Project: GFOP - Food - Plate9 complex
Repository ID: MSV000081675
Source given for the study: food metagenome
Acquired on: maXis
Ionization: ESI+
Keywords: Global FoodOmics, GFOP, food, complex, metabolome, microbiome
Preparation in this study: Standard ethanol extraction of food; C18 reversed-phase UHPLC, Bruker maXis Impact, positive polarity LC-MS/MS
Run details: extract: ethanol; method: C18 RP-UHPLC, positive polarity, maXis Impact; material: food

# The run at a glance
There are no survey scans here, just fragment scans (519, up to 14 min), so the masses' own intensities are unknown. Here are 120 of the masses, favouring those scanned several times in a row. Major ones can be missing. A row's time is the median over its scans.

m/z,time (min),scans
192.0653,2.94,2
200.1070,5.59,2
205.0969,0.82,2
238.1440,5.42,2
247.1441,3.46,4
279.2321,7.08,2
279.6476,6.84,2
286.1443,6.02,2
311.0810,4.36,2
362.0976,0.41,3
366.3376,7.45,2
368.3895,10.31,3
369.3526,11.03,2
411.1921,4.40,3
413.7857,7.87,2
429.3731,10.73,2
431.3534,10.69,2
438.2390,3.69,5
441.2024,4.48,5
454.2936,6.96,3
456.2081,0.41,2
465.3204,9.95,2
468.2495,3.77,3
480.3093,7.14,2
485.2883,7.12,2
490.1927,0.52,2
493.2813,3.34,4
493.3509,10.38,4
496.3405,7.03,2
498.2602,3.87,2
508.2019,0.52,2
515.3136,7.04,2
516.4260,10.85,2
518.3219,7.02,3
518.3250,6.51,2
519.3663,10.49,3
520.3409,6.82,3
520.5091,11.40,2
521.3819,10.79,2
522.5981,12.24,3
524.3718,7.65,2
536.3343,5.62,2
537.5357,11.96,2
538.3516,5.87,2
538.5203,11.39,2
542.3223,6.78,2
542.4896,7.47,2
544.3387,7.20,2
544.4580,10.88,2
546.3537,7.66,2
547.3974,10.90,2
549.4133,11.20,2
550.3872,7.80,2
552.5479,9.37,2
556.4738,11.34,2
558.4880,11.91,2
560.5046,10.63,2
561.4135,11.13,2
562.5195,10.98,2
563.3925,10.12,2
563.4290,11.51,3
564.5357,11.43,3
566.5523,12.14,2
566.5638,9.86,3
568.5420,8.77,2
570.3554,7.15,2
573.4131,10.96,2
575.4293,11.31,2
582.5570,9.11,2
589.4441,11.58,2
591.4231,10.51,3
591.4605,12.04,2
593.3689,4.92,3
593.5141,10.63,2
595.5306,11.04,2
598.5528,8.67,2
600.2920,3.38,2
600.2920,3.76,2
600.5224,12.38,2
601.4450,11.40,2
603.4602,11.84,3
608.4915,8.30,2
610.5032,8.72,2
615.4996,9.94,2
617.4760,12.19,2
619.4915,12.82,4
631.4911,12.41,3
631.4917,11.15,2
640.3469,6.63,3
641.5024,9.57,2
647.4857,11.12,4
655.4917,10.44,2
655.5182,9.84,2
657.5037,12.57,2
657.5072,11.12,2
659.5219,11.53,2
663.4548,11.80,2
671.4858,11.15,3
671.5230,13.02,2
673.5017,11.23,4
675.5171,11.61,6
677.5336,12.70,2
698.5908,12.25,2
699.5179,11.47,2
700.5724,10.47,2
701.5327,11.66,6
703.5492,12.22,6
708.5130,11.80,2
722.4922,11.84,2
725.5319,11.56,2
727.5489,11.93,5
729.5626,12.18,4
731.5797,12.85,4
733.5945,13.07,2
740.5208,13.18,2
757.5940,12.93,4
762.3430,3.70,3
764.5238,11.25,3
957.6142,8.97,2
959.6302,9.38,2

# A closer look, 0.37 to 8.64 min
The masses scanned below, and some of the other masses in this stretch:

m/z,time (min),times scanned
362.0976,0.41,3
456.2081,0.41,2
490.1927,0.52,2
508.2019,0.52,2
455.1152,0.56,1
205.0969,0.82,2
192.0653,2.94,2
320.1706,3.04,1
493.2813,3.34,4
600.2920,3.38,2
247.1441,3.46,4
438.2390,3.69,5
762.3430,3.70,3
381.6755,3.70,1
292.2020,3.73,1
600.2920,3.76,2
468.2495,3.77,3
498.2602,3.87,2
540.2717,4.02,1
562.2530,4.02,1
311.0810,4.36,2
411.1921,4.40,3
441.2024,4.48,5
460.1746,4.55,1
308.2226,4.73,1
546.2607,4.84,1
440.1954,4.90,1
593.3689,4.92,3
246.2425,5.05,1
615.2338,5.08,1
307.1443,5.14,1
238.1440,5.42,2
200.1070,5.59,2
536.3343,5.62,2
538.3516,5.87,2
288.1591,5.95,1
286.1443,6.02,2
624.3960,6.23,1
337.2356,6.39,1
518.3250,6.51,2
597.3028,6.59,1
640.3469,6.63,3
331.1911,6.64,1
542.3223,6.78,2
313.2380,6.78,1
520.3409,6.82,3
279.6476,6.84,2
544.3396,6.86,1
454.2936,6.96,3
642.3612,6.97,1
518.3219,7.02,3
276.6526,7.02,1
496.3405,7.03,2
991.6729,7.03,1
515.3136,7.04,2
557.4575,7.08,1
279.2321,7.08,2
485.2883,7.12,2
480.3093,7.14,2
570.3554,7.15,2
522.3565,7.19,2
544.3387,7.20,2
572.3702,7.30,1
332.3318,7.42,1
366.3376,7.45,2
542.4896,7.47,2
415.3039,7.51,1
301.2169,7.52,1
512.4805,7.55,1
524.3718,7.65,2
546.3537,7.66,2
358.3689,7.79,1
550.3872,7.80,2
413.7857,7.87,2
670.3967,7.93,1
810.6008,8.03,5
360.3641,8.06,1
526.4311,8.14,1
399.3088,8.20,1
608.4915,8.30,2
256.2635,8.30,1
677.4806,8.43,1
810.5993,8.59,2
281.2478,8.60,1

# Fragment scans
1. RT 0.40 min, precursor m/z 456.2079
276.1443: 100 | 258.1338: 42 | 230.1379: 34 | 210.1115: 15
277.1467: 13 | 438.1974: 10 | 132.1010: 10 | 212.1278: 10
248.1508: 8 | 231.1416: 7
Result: C18H34NO12+; most likely C18H33NO12 as [M+H]+. No structure assigned.
Candidates for C18H33NO12 [M+H]+, with the chance of each:
CC(C)CC(NCC1(O)OCC(O)C(OC2OC(CO)C(O)C(O)C2O)C1O)C(=O)O, p=0.23
CC(C)CC(NCC1(O)OC(CO)C(OC2OC(CO)C(O)C(O)C2O)C1O)C(=O)O, p=0.13
other, p=0.64

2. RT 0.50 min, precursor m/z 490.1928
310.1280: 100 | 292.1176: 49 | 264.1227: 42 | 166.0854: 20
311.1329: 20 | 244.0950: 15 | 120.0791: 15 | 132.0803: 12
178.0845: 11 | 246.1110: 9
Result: C21H32NO12+; most likely C21H31NO12 as [M+H]+. No structure assigned. Likely class: Carboxylic acids and derivatives.
Candidates for C21H31NO12 [M+H]+, with the chance of each:
O=C(O)C(Cc1ccccc1)NCC1(O)OCC(O)C(OC2OC(CO)C(O)C(O)C2O)C1O, p=0.24
O=C(O)C(Cc1ccccc1)NCC1(O)OC(CO)C(OC2OC(CO)C(O)C(O)C2O)C1O (in silico), p=0.06
other, p=0.70

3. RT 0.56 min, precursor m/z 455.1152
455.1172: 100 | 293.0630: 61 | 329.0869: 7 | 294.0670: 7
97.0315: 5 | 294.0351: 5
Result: C18H24NaO12+; most likely C18H24O12 as [M+Na]+. No structure assigned.
Candidates for C18H24O12 [M+Na]+, with the chance of each:
Griselinoside, COC(=O)C1=COC(OC2OC(CO)C(O)C(O)C2O)C2C(C(=O)OC)CC(=O)C12, p=0.24
Asperulosidic acid, CC(=O)OCC1=CC(O)C2C(C(=O)O)=COC(OC3OC(CO)C(O)C(O)C3O)C12, p=0.08
other, p=0.68

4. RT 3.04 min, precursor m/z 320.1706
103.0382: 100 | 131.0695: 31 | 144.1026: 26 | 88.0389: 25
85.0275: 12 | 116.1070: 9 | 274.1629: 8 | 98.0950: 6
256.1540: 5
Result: Assigned product ions: 131.0695 C6H11O3+, 103.0382 C4H7O3+, 88.0389 C3H6NO2+, 85.0275 C4H5O2+. C14H26NO7+; most likely C14H25NO7 as [M+H]+. No structure assigned.

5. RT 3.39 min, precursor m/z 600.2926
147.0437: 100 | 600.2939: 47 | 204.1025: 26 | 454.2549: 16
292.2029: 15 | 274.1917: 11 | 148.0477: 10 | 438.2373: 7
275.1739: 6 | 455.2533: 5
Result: Fragment formulas: 454.2549 C22H36N3O7+, 274.1917 C16H24N3O+, 204.1025 C12H14NO2+, 147.0437 C9H7O2+. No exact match. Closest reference: Dicoumaroyl Spermidine, O=C(C=Cc1ccc(O)cc1)NCCCCNCCCNC(=O)C=Cc1ccc(O)cc1 ([M+H]+ 438.2387), shifted by +162.0528 (+C6H10O5). So [M+H]+ of C31H41N3O9. The link is tentative.

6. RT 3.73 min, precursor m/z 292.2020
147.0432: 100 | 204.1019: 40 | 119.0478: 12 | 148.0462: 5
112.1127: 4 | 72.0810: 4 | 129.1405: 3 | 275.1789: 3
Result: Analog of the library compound (NCCCCNCCCNC(=O)C=Cc1ccccc1); mass difference +15.9949, +O. Ion C16H26N3O2+, neutral C16H25N3O2. The scaffold is a hypothesis.

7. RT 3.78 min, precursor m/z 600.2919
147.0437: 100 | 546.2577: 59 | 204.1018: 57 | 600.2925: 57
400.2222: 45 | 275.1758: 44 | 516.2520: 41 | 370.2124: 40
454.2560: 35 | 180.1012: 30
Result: Fragments: 546.2577 C31H36N3O6+, 400.2222 C22H30N3O4+, 370.2124 C21H28N3O3+, 275.1758 C16H23N2O2+, 204.1018 C12H14NO2+, 147.0437 C9H7O2+. C31H42N3O9+; most likely C31H41N3O9 as [M+H]+. No structure assigned.
Candidates for C31H41N3O9 [M+H]+, with the chance of each:
O=C(C=Cc1ccc(O)cc1)NCCCN(CCCCNCC(=O)C(O)C(O)C(O)CO)C(=O)C=Cc1ccc(O)cc1 (in silico), p=0.14
other, p=0.86

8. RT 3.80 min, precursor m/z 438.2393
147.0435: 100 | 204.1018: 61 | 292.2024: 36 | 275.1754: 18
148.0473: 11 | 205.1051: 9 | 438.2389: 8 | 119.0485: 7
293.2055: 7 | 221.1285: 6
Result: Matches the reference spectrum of Dicoumaroyl Spermidine. Formula C25H31N3O4, ion [M+H]+, structure O=C(C=Cc1ccc(O)cc1)NCCCCNCCCNC(=O)C=Cc1ccc(O)cc1. Class: Benzenoids > Benzene and substituted derivatives.

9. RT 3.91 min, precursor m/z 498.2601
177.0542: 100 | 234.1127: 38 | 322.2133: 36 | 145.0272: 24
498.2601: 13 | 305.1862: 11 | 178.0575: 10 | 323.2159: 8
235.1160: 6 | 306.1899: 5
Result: Di-feruloyl-spermidine, C27H35N3O6, [M+H]+, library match (level 2). SMILES c1(O)ccc(C=CC(=O)NCCCNCCCCNC(=O)C=Cc2ccc(O)c(OC)c2)cc1OC. Compound class: Benzenoids > Phenols.

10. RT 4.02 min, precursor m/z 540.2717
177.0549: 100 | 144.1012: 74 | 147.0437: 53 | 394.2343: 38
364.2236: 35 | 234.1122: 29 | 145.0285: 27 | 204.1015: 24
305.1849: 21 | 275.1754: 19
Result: C29H38N3O7+; most likely C29H37N3O7 as [M+H]+. No structure assigned. Likely class: Cinnamic acids and derivatives.

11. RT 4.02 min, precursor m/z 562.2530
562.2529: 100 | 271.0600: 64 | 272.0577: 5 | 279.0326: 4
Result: Elutes with scan 10, and together they fit one molecule, C29H37N3O7, as [M+H]+ there and [M+Na]+ here. That would make the ion C29H37N3NaO7+.

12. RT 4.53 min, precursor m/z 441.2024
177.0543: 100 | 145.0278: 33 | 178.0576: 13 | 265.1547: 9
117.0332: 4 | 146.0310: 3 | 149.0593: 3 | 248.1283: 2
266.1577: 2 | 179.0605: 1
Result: C24H28N2O6, [M+H]+: Diferuloyl putrescine or an isomer (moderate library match). COc1cc(C=CC(=O)NCCCCNC(=O)C=Cc2ccc(O)c(OC)c2)ccc1O. Belongs to Benzenoids > Phenols.

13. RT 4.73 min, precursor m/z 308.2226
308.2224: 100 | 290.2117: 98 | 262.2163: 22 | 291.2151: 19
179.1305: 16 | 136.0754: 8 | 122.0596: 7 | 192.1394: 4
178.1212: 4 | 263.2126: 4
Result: C18H30NO3+; most likely C18H29NO3 as [M+H]+. No structure assigned. Likely class: Pyridines and derivatives.

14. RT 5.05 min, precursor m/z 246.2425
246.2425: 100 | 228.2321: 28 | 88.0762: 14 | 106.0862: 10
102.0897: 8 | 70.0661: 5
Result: Composition C14H32NO2+; not identified further.

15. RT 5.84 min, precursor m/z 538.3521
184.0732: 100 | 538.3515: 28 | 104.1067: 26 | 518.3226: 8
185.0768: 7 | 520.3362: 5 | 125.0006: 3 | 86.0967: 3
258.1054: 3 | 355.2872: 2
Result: Fragment formulas: 520.3362 C26H51NO7P+, 184.0732 C5H15NO4P+, 104.1067 C5H14NO+. C26H53NO8P+; most likely C26H52NO8P as [M+H]+. No structure assigned. Likely class: Glycerophospholipids.

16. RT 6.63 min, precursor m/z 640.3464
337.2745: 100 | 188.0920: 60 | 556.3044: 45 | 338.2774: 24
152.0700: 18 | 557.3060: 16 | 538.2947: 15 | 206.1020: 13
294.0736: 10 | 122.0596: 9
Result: Fragments: 556.3044 C28H47NO8P+, 337.2745 C21H37O3+, 188.0920 C8H14NO4+. C29H55NO12P+; most likely C29H54NO12P as [M+H]+. No structure assigned. Likely class: Glycerophospholipids.
Candidates for C29H54NO12P [M+H]+, with the chance of each:
CCCCCC=CCC=CCCCCCCCC(=O)OCC(O)COP(=O)(O)OCCNCC1(O)OCC(O)C(O)C1O, p=0.44
CCCCCC=CCC=CCCCCCCCC(=O)OC(CO)COP(=O)(O)OCCNCC1(O)OCC(O)C(O)C1O, p=0.27
Hexosyl LPE 18:2, CCCCCC=CCC=CCCCCCCCC(=O)OC(CO)COP(=O)(O)OCCNC1OC(CO)C(O)C(O)C1O, p=0.06
other, p=0.23

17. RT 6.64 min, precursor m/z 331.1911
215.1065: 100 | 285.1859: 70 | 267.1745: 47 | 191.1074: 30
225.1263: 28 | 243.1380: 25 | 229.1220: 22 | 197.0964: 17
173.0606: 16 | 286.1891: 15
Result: Neutral losses: CH2O2 (formic acid (or H2O + CO)) to 285.1859, C4H8O2 (C4H8O2) to 243.1380. [M+H]+ of carnosol (C20H26O4); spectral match. CC(C)c1cc2c(c(O)c1O)C13CCCC(C)(C)C1CC2OC3=O. Class: Lipids and lipid-like molecules / Prenol lipids.

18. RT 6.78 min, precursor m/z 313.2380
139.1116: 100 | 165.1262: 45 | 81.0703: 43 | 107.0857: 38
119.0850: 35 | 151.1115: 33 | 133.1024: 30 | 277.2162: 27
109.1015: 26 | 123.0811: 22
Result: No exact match. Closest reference: FA 18:3;O ([M+H]+ 295.2268), shifted by +18.0106 (+H2O). Ion formula C18H33O4+. The scaffold is a hypothesis.

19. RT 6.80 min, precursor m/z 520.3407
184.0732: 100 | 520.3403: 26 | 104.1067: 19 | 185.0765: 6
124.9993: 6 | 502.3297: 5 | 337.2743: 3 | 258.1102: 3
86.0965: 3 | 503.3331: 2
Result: [M+H]+ of LPC 18:2, C26H50NO7P (rule-based lipid annotation).

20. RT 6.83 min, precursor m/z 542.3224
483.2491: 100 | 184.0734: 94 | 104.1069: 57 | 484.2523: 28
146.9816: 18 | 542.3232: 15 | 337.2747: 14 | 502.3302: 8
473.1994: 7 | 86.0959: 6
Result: Elutes with scan 19, and together they fit one molecule, C26H50NO7P, as [M+H]+ there and [M+Na]+ here. The ion is then C26H50NNaO7P+.

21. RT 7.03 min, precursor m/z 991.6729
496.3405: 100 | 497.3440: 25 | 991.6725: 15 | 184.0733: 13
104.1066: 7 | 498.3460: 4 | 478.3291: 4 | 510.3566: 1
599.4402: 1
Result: Composition C48H101N2O14P2+; not identified further. Likely class: Glycerophospholipids.

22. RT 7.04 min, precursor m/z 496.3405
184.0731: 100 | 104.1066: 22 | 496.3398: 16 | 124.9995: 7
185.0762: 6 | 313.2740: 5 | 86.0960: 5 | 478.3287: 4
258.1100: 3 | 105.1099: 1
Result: Assigned ions: 313.2740 C19H37O3+, 184.0731 C5H15NO4P+, 124.9995 C2H6O4P+, 104.1066 C5H14NO+. Level 3: LPC 16:0 | C24H50NO7P | [M+H]+.

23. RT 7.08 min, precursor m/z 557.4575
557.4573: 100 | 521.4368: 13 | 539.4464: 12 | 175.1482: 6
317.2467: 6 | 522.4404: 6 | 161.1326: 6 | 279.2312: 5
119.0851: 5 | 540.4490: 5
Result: Assigned ions: 539.4464 C36H59O3+, 521.4368 C36H57O2+, 317.2467 C21H33O2+, 175.1482 C13H19+. Best ion formula, uncertain: C36H61O4+.

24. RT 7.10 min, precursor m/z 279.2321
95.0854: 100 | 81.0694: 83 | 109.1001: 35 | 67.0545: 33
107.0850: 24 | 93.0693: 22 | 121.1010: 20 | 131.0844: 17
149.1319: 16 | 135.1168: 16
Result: Assigned product ions: 109.1001 C8H13+, 95.0854 C7H11+, 81.0694 C6H9+. FA 18:3, C18H30O2, [M+H]+ (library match). Compound class: fatty acid.

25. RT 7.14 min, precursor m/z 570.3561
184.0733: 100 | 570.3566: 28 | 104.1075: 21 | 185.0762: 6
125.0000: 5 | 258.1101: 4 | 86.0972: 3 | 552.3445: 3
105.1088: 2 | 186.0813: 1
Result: lysophosphatidylcholine; LPC 22:5; C30H52NO7P; [M+H]+.

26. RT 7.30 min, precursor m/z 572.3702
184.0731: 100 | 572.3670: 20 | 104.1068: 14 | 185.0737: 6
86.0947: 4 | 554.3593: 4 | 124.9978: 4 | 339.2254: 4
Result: Fragment formulas: 554.3593 C30H53NO6P+, 184.0731 C5H15NO4P+, 104.1068 C5H14NO+. [M+H]+ of LPC 22:4, C30H54NO7P (rule-based lipid annotation).

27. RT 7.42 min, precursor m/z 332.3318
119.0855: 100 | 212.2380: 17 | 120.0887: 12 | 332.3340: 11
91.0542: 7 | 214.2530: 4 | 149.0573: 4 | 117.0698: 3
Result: Composition C23H42N+; not identified further. Likely class: Benzene and substituted derivatives.

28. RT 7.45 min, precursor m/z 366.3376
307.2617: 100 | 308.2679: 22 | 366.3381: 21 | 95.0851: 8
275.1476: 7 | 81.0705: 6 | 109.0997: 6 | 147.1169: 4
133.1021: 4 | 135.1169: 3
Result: Peaks explained: 307.2617 C20H35O2+, 95.0851 C7H11+, 81.0705 C6H9+. C23H44NO2+; most likely C23H44NO2 as [M]+. No structure assigned.

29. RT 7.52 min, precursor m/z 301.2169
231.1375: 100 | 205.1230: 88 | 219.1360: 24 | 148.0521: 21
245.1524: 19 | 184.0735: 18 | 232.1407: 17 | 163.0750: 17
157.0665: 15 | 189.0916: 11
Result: Fragment formulas: 245.1524 C16H21O2+, 231.1375 C15H19O2+, 205.1230 C13H17O2+. Composition C20H29O2+; not identified further.
Candidates for C20H28O2 [M+H]+, with the chance of each:
C=C(C)c1cc2c(c(OC)c1O)C1(C)CCCC(C)(C)C1C2, p=0.09
COc1c(C(C)C)cc2c(c1O)C1=C(CC2)C(C)(C)CCC1 (in silico), p=0.03
other, p=0.88

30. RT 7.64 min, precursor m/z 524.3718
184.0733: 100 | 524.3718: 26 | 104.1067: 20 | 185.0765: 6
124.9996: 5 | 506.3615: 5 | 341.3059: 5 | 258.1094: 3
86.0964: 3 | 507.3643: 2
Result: Fragments: 506.3615 C26H53NO6P+, 184.0733 C5H15NO4P+, 124.9996 C2H6O4P+, 104.1067 C5H14NO+. Level 3: LPC 18:0 | C26H54NO7P | [M+H]+.

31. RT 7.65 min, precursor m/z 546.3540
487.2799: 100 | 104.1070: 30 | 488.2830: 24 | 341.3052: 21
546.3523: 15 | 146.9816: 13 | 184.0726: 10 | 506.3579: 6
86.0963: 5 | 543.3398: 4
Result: Elutes with scan 30, and together they fit one molecule, C26H54NO7P, as [M+H]+ there and [M+Na]+ here. The precursor loses C3H9N (trimethylamine) to 487.2799. Characteristic ions: 104.1070 choline. Level 3: C26H54NO7P | [M+Na]+ | LPC 18:0 or isomer. Belongs to lysophosphatidylcholine.

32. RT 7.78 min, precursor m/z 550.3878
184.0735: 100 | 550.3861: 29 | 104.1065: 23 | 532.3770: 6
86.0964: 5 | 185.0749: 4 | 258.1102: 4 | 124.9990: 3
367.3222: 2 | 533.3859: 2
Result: Assigned ions: 184.0735 C5H15NO4P+, 104.1065 C5H14NO+. LPC 20:1, C28H56NO7P, [M+H]+; lysophosphatidylcholine by its class-specific fragments.

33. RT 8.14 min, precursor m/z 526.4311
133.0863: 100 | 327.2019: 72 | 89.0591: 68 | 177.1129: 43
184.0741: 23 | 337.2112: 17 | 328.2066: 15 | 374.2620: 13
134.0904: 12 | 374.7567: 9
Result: C27H60NO8+; most likely C27H56O8 as [M+NH4]+. No structure assigned. Likely class: Organooxygen compounds. A better scan would help confirm this.
Candidates for C27H56O8 [M+NH4]+, with the chance of each:
CCCCCCCCCCCCCOCCOCCOCCOCCOCCOCCOCCO, p=0.15
CCCCCCCCCCCC(C)OCCOCCOCCOCCOCCOCCOCCO (in silico), p=0.08
other, p=0.77

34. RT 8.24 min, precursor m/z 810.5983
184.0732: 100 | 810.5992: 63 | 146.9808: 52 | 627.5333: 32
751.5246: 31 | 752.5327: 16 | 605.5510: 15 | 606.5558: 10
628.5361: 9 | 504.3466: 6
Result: Assigned ions: 751.5246 C41H77NaO8P+, 605.5510 C39H73O4+, 146.9808 C2H5NaO4P+. Composition C44H86NNaO8P+; not identified further. Likely class: Glycerophospholipids.

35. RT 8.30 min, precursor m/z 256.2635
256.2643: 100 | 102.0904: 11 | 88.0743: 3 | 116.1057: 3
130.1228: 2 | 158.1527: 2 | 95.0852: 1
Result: Fragment formulas: 158.1527 C9H20NO+, 130.1228 C7H16NO+, 102.0904 C5H12NO+, 95.0852 C7H11+. Likely Palmitamide, CCCCCCCCCCCCCCCC(N)=O or a close isomer (C16H33NO, [M+H]+). Likely class: Fatty Acyls.

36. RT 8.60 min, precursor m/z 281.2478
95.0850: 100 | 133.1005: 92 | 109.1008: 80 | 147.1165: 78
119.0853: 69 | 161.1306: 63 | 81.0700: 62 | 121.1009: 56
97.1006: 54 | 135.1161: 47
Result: Composition C18H33O2+; not identified further. Likely class: Fatty Acyls.

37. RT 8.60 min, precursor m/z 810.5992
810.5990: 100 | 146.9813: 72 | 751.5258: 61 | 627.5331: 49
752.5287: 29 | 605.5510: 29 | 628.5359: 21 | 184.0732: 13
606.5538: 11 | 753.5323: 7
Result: Peaks explained: 751.5258 C41H77NaO8P+, 146.9813 C2H5NaO4P+. Composition C44H86NNaO8P+; not identified further. Likely class: Glycerophospholipids.

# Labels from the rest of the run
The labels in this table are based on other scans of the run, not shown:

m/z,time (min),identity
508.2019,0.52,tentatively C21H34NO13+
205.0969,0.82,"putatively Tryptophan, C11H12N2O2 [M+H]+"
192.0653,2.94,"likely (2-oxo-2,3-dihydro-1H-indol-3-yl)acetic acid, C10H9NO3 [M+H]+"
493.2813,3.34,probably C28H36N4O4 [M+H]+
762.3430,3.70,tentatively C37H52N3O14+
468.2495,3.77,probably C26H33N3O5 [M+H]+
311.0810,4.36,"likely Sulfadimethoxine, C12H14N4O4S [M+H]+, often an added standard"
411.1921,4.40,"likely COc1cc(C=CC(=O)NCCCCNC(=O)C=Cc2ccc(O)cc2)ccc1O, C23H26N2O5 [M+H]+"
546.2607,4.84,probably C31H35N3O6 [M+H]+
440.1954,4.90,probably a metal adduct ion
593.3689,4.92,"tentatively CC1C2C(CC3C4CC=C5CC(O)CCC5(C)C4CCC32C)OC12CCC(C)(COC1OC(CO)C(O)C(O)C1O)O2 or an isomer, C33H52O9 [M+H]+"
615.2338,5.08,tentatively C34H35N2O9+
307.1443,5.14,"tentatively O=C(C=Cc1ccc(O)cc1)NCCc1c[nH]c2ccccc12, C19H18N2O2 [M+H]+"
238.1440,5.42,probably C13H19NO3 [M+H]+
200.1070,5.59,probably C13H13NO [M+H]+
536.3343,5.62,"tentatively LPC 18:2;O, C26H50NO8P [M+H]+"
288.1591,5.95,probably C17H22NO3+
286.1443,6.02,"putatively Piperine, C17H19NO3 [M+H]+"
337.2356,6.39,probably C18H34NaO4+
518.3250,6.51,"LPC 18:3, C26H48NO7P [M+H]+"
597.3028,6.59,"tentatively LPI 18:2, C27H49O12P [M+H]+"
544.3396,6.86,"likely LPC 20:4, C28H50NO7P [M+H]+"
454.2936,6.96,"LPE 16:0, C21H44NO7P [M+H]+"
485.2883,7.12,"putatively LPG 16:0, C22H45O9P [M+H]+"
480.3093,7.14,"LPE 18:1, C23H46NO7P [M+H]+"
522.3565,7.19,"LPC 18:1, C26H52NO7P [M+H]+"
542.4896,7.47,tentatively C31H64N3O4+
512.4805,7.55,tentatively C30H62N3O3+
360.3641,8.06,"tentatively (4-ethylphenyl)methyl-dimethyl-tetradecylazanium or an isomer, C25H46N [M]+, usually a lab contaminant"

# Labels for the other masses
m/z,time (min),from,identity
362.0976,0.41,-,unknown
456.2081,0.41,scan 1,probably C18H33NO12 [M+H]+
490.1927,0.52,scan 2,probably C21H31NO12 [M+H]+
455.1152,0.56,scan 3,probably C18H24O12 [M+Na]+
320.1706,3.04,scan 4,probably C14H25NO7 [M+H]+
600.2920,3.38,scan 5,probably C31H41N3O9 [M+H]+
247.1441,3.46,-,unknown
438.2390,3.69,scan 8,"putatively Dicoumaroyl Spermidine, C25H31N3O4 [M+H]+"
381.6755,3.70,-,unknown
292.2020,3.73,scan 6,C16H26N3O2+
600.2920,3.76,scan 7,probably C31H41N3O9 [M+H]+
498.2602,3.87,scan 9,"putatively Di-feruloyl-spermidine, C27H35N3O6 [M+H]+"
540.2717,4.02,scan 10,probably C29H37N3O7 [M+H]+
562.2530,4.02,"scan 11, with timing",probably [M+Na]+ of the molecule that gives 540.2717 (C29H37N3O7)
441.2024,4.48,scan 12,"tentatively Diferuloyl putrescine or an isomer, C24H28N2O6 [M+H]+"
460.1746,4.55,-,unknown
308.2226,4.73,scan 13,probably C18H29NO3 [M+H]+
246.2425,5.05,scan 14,C14H32NO2+
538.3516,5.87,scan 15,probably C26H52NO8P [M+H]+
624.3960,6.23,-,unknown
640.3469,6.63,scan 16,probably C29H54NO12P [M+H]+
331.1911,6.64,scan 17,"putatively carnosol, C20H26O4 [M+H]+"
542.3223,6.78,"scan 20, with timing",probably [M+Na]+ of the molecule that gives 520.3409 (LPC 18:2)
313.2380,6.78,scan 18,C18H33O4+
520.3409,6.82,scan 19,"LPC 18:2, C26H50NO7P [M+H]+"
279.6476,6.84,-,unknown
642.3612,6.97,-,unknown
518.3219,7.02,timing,probably [M+Na]+ of the molecule that gives 496.3405 (LPC 16:0)
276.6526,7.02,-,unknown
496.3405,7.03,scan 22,"LPC 16:0, C24H50NO7P [M+H]+"
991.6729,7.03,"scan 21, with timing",probably [2M+H]+ of the molecule that gives 496.3405 (LPC 16:0)
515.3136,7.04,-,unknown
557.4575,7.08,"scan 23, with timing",probably [2M+H]+ of the molecule that gives 279.2321 (putatively FA 18:3)
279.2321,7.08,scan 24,"putatively FA 18:3, C18H30O2 [M+H]+"
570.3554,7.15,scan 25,"LPC 22:5, C30H52NO7P [M+H]+"
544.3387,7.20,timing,probably [M+Na]+ of the molecule that gives 522.3565 (LPC 18:1)
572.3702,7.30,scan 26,"LPC 22:4, C30H54NO7P [M+H]+"
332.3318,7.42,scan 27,C23H42N+
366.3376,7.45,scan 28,probably C23H44NO2 [M]+
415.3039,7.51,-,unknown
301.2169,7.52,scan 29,C20H29O2+
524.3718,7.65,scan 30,"LPC 18:0, C26H54NO7P [M+H]+"
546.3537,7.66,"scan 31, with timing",probably [M+Na]+ of the molecule that gives 524.3718 (LPC 18:0)
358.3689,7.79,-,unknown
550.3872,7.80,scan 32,"LPC 20:1, C28H56NO7P [M+H]+"
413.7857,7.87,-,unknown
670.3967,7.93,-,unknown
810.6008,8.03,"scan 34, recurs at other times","C44H86NNaO8P+ (perhaps background, or a peak's tail)"
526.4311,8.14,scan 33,probably C27H56O8 [M+NH4]+
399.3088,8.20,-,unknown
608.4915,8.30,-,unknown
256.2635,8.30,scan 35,"likely Palmitamide or an isomer, C16H33NO [M+H]+, usually a lab contaminant"
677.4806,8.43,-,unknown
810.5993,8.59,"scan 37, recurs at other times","C44H86NNaO8P+ (perhaps background, or a peak's tail)"
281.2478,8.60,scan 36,C18H33O2+

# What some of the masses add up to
- At 4.02 min, 2 masses probably come from one molecule, C29H37N3O7: 540.2717 [M+H]+ and 562.2530 [M+Na]+.
- At 6.82 min, 2 masses probably come from one molecule, LPC 18:2 (C26H50NO7P): 520.3409 [M+H]+ and 542.3223 [M+Na]+.
- At 7.03 min, 3 masses probably come from one molecule, LPC 16:0 (C24H50NO7P): 496.3405 [M+H]+, 518.3219 [M+Na]+ and 991.6729 [2M+H]+.
- At 7.08 min, 2 masses probably come from one molecule, putatively FA 18:3 (C18H30O2): 279.2321 [M+H]+ and 557.4575 [2M+H]+.
- At 7.19 min, 2 masses probably come from one molecule, LPC 18:1 (C26H52NO7P): 522.3565 [M+H]+ and 544.3387 [M+Na]+.
- At 7.65 min, 2 masses probably come from one molecule, LPC 18:0 (C26H54NO7P): 524.3718 [M+H]+ and 546.3537 [M+Na]+.